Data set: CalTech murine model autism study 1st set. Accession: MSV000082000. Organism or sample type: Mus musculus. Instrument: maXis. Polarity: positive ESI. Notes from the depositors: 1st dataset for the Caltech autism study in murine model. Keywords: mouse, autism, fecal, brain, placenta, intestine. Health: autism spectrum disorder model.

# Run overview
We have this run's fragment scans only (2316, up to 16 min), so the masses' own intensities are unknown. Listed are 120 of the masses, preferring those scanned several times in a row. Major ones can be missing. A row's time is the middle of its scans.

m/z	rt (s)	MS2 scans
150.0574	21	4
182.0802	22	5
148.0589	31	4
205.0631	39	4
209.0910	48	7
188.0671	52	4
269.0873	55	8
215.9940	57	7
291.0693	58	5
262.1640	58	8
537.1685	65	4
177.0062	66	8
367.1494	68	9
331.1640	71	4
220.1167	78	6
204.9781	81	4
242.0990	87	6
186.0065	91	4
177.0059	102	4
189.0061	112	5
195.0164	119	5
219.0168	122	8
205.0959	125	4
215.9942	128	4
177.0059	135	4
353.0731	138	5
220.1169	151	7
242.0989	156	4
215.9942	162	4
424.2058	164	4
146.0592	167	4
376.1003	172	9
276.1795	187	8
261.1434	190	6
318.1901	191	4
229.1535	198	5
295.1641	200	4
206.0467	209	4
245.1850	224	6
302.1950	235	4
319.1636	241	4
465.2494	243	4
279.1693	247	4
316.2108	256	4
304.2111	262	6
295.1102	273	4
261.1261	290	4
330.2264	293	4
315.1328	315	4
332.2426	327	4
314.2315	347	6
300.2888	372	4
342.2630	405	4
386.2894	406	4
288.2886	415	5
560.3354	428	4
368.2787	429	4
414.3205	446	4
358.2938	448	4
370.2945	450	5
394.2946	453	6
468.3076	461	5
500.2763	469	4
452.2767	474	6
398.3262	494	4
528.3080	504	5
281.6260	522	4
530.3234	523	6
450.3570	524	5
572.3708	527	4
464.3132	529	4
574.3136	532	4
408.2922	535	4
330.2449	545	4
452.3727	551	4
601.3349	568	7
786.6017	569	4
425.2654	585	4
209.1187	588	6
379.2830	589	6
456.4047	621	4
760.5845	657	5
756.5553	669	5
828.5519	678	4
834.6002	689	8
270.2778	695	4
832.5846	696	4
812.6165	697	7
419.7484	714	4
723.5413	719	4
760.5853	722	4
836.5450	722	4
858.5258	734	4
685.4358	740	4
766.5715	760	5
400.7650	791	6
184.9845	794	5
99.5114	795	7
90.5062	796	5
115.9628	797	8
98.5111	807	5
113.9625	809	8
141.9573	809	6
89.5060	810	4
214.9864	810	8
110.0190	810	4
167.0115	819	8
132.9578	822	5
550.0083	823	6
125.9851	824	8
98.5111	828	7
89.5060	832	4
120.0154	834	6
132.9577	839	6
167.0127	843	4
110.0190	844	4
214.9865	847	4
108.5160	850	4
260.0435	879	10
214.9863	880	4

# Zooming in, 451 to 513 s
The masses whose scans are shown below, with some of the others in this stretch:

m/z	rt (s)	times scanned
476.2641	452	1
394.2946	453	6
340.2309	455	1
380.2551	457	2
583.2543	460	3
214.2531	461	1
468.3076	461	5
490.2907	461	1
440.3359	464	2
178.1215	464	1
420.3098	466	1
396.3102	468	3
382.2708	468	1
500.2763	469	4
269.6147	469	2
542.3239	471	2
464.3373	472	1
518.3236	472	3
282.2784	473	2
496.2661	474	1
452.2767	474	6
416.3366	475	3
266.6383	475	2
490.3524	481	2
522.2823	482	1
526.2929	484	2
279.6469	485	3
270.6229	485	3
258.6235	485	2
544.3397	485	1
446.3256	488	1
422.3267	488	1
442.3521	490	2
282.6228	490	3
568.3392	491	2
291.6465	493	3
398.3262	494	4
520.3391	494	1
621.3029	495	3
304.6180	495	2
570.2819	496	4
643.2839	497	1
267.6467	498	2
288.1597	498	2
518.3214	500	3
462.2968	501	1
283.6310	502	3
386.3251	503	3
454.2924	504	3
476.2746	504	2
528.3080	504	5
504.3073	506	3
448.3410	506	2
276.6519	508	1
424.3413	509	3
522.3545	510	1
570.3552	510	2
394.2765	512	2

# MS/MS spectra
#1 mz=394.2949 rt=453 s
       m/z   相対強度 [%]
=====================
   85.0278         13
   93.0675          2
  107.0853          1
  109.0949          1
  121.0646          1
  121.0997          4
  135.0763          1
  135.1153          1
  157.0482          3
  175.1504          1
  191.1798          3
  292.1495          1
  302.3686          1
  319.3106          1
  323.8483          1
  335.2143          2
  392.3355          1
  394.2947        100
Ion formula C23H40NO4+; adduct and structure open. Likely class: Fatty Acyls.
Peak assignments:
  394.2947 precursor
  157.0482 C7H9O4+
  135.1153 C10H15+
  121.0997 C9H13+
  121.0646 C8H9O+
  107.0853 C8H11+
  85.0278 C4H5O2+

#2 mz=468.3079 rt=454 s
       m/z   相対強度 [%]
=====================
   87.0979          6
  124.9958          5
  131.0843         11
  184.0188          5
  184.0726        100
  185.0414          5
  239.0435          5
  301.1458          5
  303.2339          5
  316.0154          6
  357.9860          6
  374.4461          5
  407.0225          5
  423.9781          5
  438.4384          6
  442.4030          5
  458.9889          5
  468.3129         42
Ion formula C22H47NO7P+; adduct and structure open. Likely class: Glycerophospholipids.
Peak assignments:
  184.0726 C5H15NO4P+
  131.0843 C10H11+

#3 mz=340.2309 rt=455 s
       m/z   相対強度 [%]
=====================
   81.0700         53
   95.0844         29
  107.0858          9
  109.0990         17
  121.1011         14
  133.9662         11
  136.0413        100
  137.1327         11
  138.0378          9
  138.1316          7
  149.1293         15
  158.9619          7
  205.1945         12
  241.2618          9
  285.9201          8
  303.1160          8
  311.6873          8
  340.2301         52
Ion formula probably C19H34NO2S+.
Peak assignments:
  340.2301 precursor
  205.1945 C15H25+
  136.0413 C4H10NO2S+
  121.1011 C9H13+
  107.0858 C8H11+
  95.0844 C7H11+
  81.0700 C6H9+
Ranked candidates for C19H33NO2S [M+H]+:
  S-[(2E,6E)-farnesyl]-cysteine methyl ester, COC(=O)C(N)CSCC=C(C)CCC=C(C)CCC=C(C)C (0.22)
  none of these (0.78)

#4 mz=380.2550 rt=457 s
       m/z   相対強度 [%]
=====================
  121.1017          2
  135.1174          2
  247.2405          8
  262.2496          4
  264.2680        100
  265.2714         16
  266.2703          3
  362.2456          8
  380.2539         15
Ion formula C18H39NO5P+; adduct and structure open. This scan alone may not settle the call.

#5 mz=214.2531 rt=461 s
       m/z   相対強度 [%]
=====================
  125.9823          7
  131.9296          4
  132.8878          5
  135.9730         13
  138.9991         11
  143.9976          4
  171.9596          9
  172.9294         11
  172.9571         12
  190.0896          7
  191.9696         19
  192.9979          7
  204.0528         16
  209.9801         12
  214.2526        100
Ion formula probably C14H32N+. This scan alone may not settle the call.

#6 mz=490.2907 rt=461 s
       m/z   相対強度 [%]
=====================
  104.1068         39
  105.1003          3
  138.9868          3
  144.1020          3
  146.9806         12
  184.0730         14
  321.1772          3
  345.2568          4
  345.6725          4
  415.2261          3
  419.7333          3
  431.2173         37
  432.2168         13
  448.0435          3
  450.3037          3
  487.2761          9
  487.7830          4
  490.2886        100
A weak lead: LPC 14:0, C22H46NO7P, [M+Na]+.

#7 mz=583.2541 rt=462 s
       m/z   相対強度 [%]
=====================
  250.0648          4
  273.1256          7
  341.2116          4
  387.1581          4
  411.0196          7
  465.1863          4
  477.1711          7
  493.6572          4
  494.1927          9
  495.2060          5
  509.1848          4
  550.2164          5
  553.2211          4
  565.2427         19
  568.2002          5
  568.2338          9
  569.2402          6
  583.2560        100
Formula C31H31FN8O3 ([M+H]+), rings plus double bonds: 20. No structure assigned.
Peak assignments:
  583.2560 precursor
  569.2402 C30H30FN8O3+
  568.2338 C30H29FN8O3+•
  565.2427 C31H30FN8O2+
  553.2211 C30H28FN7O3+•
  509.1848 C29H24FN5O3+•
  495.2060 C29H26FN5O2+•
  477.1711 C29H22FN4O2+
  465.1863 C28H25N4O3+
  341.2116 C20H26FN4+

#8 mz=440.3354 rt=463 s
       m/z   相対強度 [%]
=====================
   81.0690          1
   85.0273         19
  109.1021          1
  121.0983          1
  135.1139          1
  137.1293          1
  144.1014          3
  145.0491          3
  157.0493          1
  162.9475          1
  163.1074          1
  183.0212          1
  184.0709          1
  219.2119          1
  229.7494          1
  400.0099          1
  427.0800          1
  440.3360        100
[M+H]+ of CAR 18:2;O, C25H45NO5 (rule-based lipid annotation).
Peak assignments:
  440.3360 precursor
  157.0493 C7H9O4+
  145.0491 C6H9O4+
  144.1014 C7H14NO2+
  85.0273 C4H5O2+
  81.0690 C6H9+

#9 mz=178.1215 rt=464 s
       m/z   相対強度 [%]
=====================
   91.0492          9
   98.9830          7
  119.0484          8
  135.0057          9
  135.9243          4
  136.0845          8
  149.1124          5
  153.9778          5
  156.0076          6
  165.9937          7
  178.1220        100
Ion formula C11H16NO+; adduct and structure open. This scan alone may not settle the call.

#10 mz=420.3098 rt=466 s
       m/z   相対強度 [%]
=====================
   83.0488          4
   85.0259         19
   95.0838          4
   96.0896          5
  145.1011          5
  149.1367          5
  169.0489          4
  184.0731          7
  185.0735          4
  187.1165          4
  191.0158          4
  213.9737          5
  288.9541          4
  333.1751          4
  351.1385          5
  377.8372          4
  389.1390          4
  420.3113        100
Low-mass fragments fit 145.1011 C11H13+, 83.0488 C5H7O+.

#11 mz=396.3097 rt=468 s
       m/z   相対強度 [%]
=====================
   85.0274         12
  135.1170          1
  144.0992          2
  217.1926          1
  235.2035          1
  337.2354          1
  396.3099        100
Ion formula C23H42NO4+; adduct and structure open. Likely class: Fatty Acyls.
Peak assignments:
  396.3099 precursor
  337.2354 C20H33O4+
  235.2035 C16H27O+
  217.1926 C16H25+
  85.0274 C4H5O2+

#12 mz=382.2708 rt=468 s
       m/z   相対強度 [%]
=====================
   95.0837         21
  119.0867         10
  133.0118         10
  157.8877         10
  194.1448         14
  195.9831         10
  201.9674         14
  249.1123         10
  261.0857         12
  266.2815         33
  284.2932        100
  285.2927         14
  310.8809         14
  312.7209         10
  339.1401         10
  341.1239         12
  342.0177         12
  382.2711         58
A weak lead: SPBP 18:0;O2, C18H40NO5P, [M+H]+.

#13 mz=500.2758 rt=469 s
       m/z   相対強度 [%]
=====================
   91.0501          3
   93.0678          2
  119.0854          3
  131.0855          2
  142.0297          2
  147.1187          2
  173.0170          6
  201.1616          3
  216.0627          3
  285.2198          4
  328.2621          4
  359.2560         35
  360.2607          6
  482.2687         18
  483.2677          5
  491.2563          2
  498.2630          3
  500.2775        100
Ion formula C25H43NO7P+; adduct and structure open. Likely class: Glycerophospholipids. This scan alone may not settle the call.
Peak assignments:
  500.2775 precursor
  359.2560 C23H35O3+
  328.2621 C22H34NO+
  285.2198 C20H29O+
  216.0627 C5H15NO6P+
  201.1616 C15H21+
  131.0855 C10H11+
  119.0854 C9H11+

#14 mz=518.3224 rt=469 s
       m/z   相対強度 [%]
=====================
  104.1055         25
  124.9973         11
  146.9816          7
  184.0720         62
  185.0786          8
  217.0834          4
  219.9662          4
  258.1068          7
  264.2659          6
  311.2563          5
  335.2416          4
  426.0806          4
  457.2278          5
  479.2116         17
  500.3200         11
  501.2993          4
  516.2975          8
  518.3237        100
A weak lead: LPC 18:3, C26H48NO7P, [M+H]+.
Peak assignments:
  518.3237 precursor
  311.2563 C19H35O3+
  264.2659 C18H34N+
  185.0786 C9H13O4+
  184.0720 C5H15NO4P+
  104.1055 C5H14NO+

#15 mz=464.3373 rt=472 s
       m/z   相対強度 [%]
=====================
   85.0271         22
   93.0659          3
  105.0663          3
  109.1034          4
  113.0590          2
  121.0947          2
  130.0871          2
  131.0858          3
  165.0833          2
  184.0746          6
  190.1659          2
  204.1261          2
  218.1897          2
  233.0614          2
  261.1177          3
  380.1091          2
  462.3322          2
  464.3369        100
Ion formula probably C27H46NO5+.
Peak assignments:
  464.3369 precursor
  218.1897 C15H24N+
  184.0746 C12H10NO+
  113.0590 C6H9O2+
  85.0271 C4H5O2+

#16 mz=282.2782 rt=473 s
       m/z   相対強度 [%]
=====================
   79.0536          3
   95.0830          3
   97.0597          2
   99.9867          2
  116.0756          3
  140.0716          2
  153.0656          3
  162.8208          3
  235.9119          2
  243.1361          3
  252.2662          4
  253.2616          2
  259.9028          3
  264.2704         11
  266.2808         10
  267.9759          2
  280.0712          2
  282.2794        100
Ion formula probably C18H36NO+.

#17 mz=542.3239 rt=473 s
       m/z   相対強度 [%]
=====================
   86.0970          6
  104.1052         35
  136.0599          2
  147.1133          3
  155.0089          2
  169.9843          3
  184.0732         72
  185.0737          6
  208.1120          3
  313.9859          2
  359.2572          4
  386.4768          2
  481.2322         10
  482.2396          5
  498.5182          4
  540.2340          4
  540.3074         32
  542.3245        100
[M+H]+ of LPC 20:5, C28H48NO7P (rule-based lipid annotation).
Peak assignments:
  542.3245 precursor
  359.2572 C23H35O3+
  208.1120 C15H14N+
  184.0732 C5H15NO4P+

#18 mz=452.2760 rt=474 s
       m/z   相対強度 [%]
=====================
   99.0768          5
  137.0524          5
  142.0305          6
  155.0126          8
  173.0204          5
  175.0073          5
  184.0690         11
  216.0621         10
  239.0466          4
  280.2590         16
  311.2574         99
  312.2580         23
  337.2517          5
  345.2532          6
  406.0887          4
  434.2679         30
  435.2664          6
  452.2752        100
Ion formula C21H43NO7P+; adduct and structure open. This scan alone may not settle the call.
Peak assignments:
  452.2752 precursor
  345.2532 C19H38O3P+
  311.2574 C19H35O3+
  216.0621 C5H15NO6P+
  173.0204 C3H10O6P+

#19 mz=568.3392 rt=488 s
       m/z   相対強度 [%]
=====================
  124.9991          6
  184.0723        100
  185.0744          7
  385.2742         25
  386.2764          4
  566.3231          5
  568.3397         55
[M+H]+ of C30H50NO7P. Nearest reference: LPC 22:6; the fit is partial. Class: lysophosphatidylcholine.
Peak assignments:
  568.3397 precursor
  184.0723 C5H15NO4P+
  124.9991 C2H6O4P+

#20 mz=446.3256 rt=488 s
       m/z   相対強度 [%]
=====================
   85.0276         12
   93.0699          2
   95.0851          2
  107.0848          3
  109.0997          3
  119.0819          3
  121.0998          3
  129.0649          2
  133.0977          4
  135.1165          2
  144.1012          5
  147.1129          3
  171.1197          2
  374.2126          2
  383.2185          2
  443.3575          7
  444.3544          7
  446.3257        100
Ion formula C27H44NO4+; adduct and structure open.

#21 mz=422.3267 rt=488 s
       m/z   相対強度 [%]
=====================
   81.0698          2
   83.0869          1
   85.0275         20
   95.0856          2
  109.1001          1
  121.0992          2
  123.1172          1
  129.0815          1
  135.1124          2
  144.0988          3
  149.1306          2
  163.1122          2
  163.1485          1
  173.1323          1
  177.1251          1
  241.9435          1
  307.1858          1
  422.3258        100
Ion formula C25H44NO4+; adduct and structure open. Likely class: Fatty Acyls.
Peak assignments:
  422.3258 precursor
  173.1323 C13H17+
  149.1306 C11H17+
  109.1001 C8H13+
  95.0856 C7H11+
  85.0275 C4H5O2+
  81.0698 C6H9+

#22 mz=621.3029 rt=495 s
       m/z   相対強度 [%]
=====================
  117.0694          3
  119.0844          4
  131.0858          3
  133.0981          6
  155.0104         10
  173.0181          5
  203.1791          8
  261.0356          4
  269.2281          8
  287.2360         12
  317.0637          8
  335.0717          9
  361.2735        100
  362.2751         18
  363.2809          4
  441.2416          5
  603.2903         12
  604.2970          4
Probably LPI 20:4, C29H49O12P, as [M+H]+.
Peak assignments:
  603.2903 C29H48O11P+
  361.2735 C23H37O3+
  335.0717 C9H20O11P+
  317.0637 C16H13O7+
  287.2360 C20H31O+
  261.0356 C6H14O9P+
  203.1791 C15H23+
  155.0104 C3H8O5P+
  119.0844 C9H11+

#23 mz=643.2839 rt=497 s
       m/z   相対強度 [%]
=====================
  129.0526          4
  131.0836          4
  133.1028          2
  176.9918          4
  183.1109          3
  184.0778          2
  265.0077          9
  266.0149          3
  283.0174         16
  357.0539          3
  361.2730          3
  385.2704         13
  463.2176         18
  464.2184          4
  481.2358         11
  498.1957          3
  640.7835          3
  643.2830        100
Comes out with scan 22, and the two masses fit one molecule, C29H49O12P, as [M+H]+ there and [M+Na]+ here. A weak lead: LPI 20:4, C29H49O12P, [M+Na]+.
Peak assignments:
  643.2830 precursor
  498.1957 C22H36NaO9P+•
  463.2176 C23H37NaO6P+
  361.2730 C23H37O3+
  283.0174 C6H13NaO9P+
  176.9918 C3H7NaO5P+

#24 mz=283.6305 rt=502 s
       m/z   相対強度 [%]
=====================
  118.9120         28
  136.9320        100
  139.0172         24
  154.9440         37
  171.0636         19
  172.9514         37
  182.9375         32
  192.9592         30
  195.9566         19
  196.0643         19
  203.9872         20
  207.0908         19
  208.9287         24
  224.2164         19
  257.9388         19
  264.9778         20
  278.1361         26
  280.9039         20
Reads as inorganic or metal-containing ion.

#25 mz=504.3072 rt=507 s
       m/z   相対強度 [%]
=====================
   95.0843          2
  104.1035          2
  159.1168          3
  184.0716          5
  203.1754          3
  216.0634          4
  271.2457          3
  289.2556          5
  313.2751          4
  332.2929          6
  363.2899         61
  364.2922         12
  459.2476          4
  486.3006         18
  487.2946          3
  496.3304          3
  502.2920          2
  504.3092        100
Level 4: C25H47NO7P+.
Peak assignments:
  504.3092 precursor
  459.2476 C23H40O7P+
  332.2929 C22H38NO+
  216.0634 C12H10NO3+
  184.0716 C5H15NO4P+
  159.1168 C12H15+
  95.0843 C7H11+

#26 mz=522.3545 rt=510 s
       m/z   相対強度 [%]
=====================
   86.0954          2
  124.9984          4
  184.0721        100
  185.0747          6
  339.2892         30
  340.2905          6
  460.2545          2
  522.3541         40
Ion formula C26H53NO7P+; adduct and structure open. Likely class: Glycerophospholipids.
Peak assignments:
  522.3541 precursor
  184.0721 C5H15NO4P+
  124.9984 C2H6O4P+

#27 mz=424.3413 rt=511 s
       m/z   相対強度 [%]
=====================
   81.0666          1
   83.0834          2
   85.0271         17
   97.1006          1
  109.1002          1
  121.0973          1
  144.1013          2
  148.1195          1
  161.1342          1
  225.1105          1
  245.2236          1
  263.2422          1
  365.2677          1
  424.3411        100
Ion formula C25H46NO4+; adduct and structure open. Likely class: Fatty Acyls.
Peak assignments:
  424.3411 precursor
  365.2677 C22H37O4+
  245.2236 C18H29+
  144.1013 C7H14NO2+
  85.0271 C4H5O2+

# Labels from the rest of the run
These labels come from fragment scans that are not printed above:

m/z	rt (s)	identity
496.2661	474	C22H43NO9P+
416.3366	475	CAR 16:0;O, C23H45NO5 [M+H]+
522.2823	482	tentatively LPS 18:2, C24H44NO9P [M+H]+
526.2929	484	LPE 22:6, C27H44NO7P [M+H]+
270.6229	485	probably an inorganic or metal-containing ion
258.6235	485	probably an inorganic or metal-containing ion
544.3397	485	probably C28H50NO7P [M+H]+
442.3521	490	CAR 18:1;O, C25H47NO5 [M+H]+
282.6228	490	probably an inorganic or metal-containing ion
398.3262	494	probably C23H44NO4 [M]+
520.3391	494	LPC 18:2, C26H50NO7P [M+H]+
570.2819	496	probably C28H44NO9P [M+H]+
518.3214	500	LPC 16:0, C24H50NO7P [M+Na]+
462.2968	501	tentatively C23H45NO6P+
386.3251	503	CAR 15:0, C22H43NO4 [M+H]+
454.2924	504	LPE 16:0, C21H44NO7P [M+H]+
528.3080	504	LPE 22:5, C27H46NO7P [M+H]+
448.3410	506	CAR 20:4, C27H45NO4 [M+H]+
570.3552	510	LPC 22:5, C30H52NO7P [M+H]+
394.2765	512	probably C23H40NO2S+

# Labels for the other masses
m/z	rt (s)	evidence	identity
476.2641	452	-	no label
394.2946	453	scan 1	C23H40NO4+
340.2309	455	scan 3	tentatively C19H34NO2S+
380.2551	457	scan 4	probably C18H39NO5P+
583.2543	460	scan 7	probably C31H31FN8O3 [M+H]+
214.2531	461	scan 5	tentatively C14H32N+
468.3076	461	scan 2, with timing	probably [M+H]+ of the molecule that gives 490.2907 (tentatively LPC 14:0)
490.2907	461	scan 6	tentatively LPC 14:0, C22H46NO7P [M+Na]+
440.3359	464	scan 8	CAR 18:2;O, C25H45NO5 [M+H]+
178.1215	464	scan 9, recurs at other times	probably C11H16NO+ (perhaps background, or a peak's tail)
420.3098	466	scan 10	no label
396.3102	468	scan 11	C23H42NO4+
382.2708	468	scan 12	tentatively SPBP 18:0;O2, C18H40NO5P [M+H]+
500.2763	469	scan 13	probably C25H43NO7P+
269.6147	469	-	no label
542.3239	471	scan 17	LPC 20:5, C28H48NO7P [M+H]+
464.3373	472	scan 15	tentatively C27H46NO5+
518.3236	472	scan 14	tentatively LPC 18:3, C26H48NO7P [M+H]+
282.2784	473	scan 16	tentatively C18H36NO+
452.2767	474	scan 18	probably C21H43NO7P+
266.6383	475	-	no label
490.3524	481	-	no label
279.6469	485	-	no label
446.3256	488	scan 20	probably C27H44NO4+
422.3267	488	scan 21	C25H44NO4+
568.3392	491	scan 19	tentatively LPC 22:6 or an isomer, C30H50NO7P [M+H]+
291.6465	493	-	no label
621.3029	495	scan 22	likely LPI 20:4, C29H49O12P [M+H]+
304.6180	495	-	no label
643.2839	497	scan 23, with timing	probably [M+Na]+ of the molecule that gives 621.3029 (likely LPI 20:4)
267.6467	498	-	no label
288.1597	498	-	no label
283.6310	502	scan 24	probably an inorganic or metal-containing ion
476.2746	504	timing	probably [M+Na]+ of the molecule that gives 454.2924 (LPE 16:0)
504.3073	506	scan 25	C25H47NO7P+
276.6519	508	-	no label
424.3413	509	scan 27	C25H46NO4+
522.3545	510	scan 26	C26H53NO7P+

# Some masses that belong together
- At 461 s, 2 masses probably come from one molecule, tentatively LPC 14:0 (C22H46NO7P): 490.2907 [M+Na]+ and 468.3076 [M+H]+.
- At 495 s, 2 masses probably come from one molecule, likely LPI 20:4 (C29H49O12P): 621.3029 [M+H]+ and 643.2839 [M+Na]+.
- At 504 s, 2 masses probably come from one molecule, LPE 16:0 (C21H44NO7P): 454.2924 [M+H]+ and 476.2746 [M+Na]+.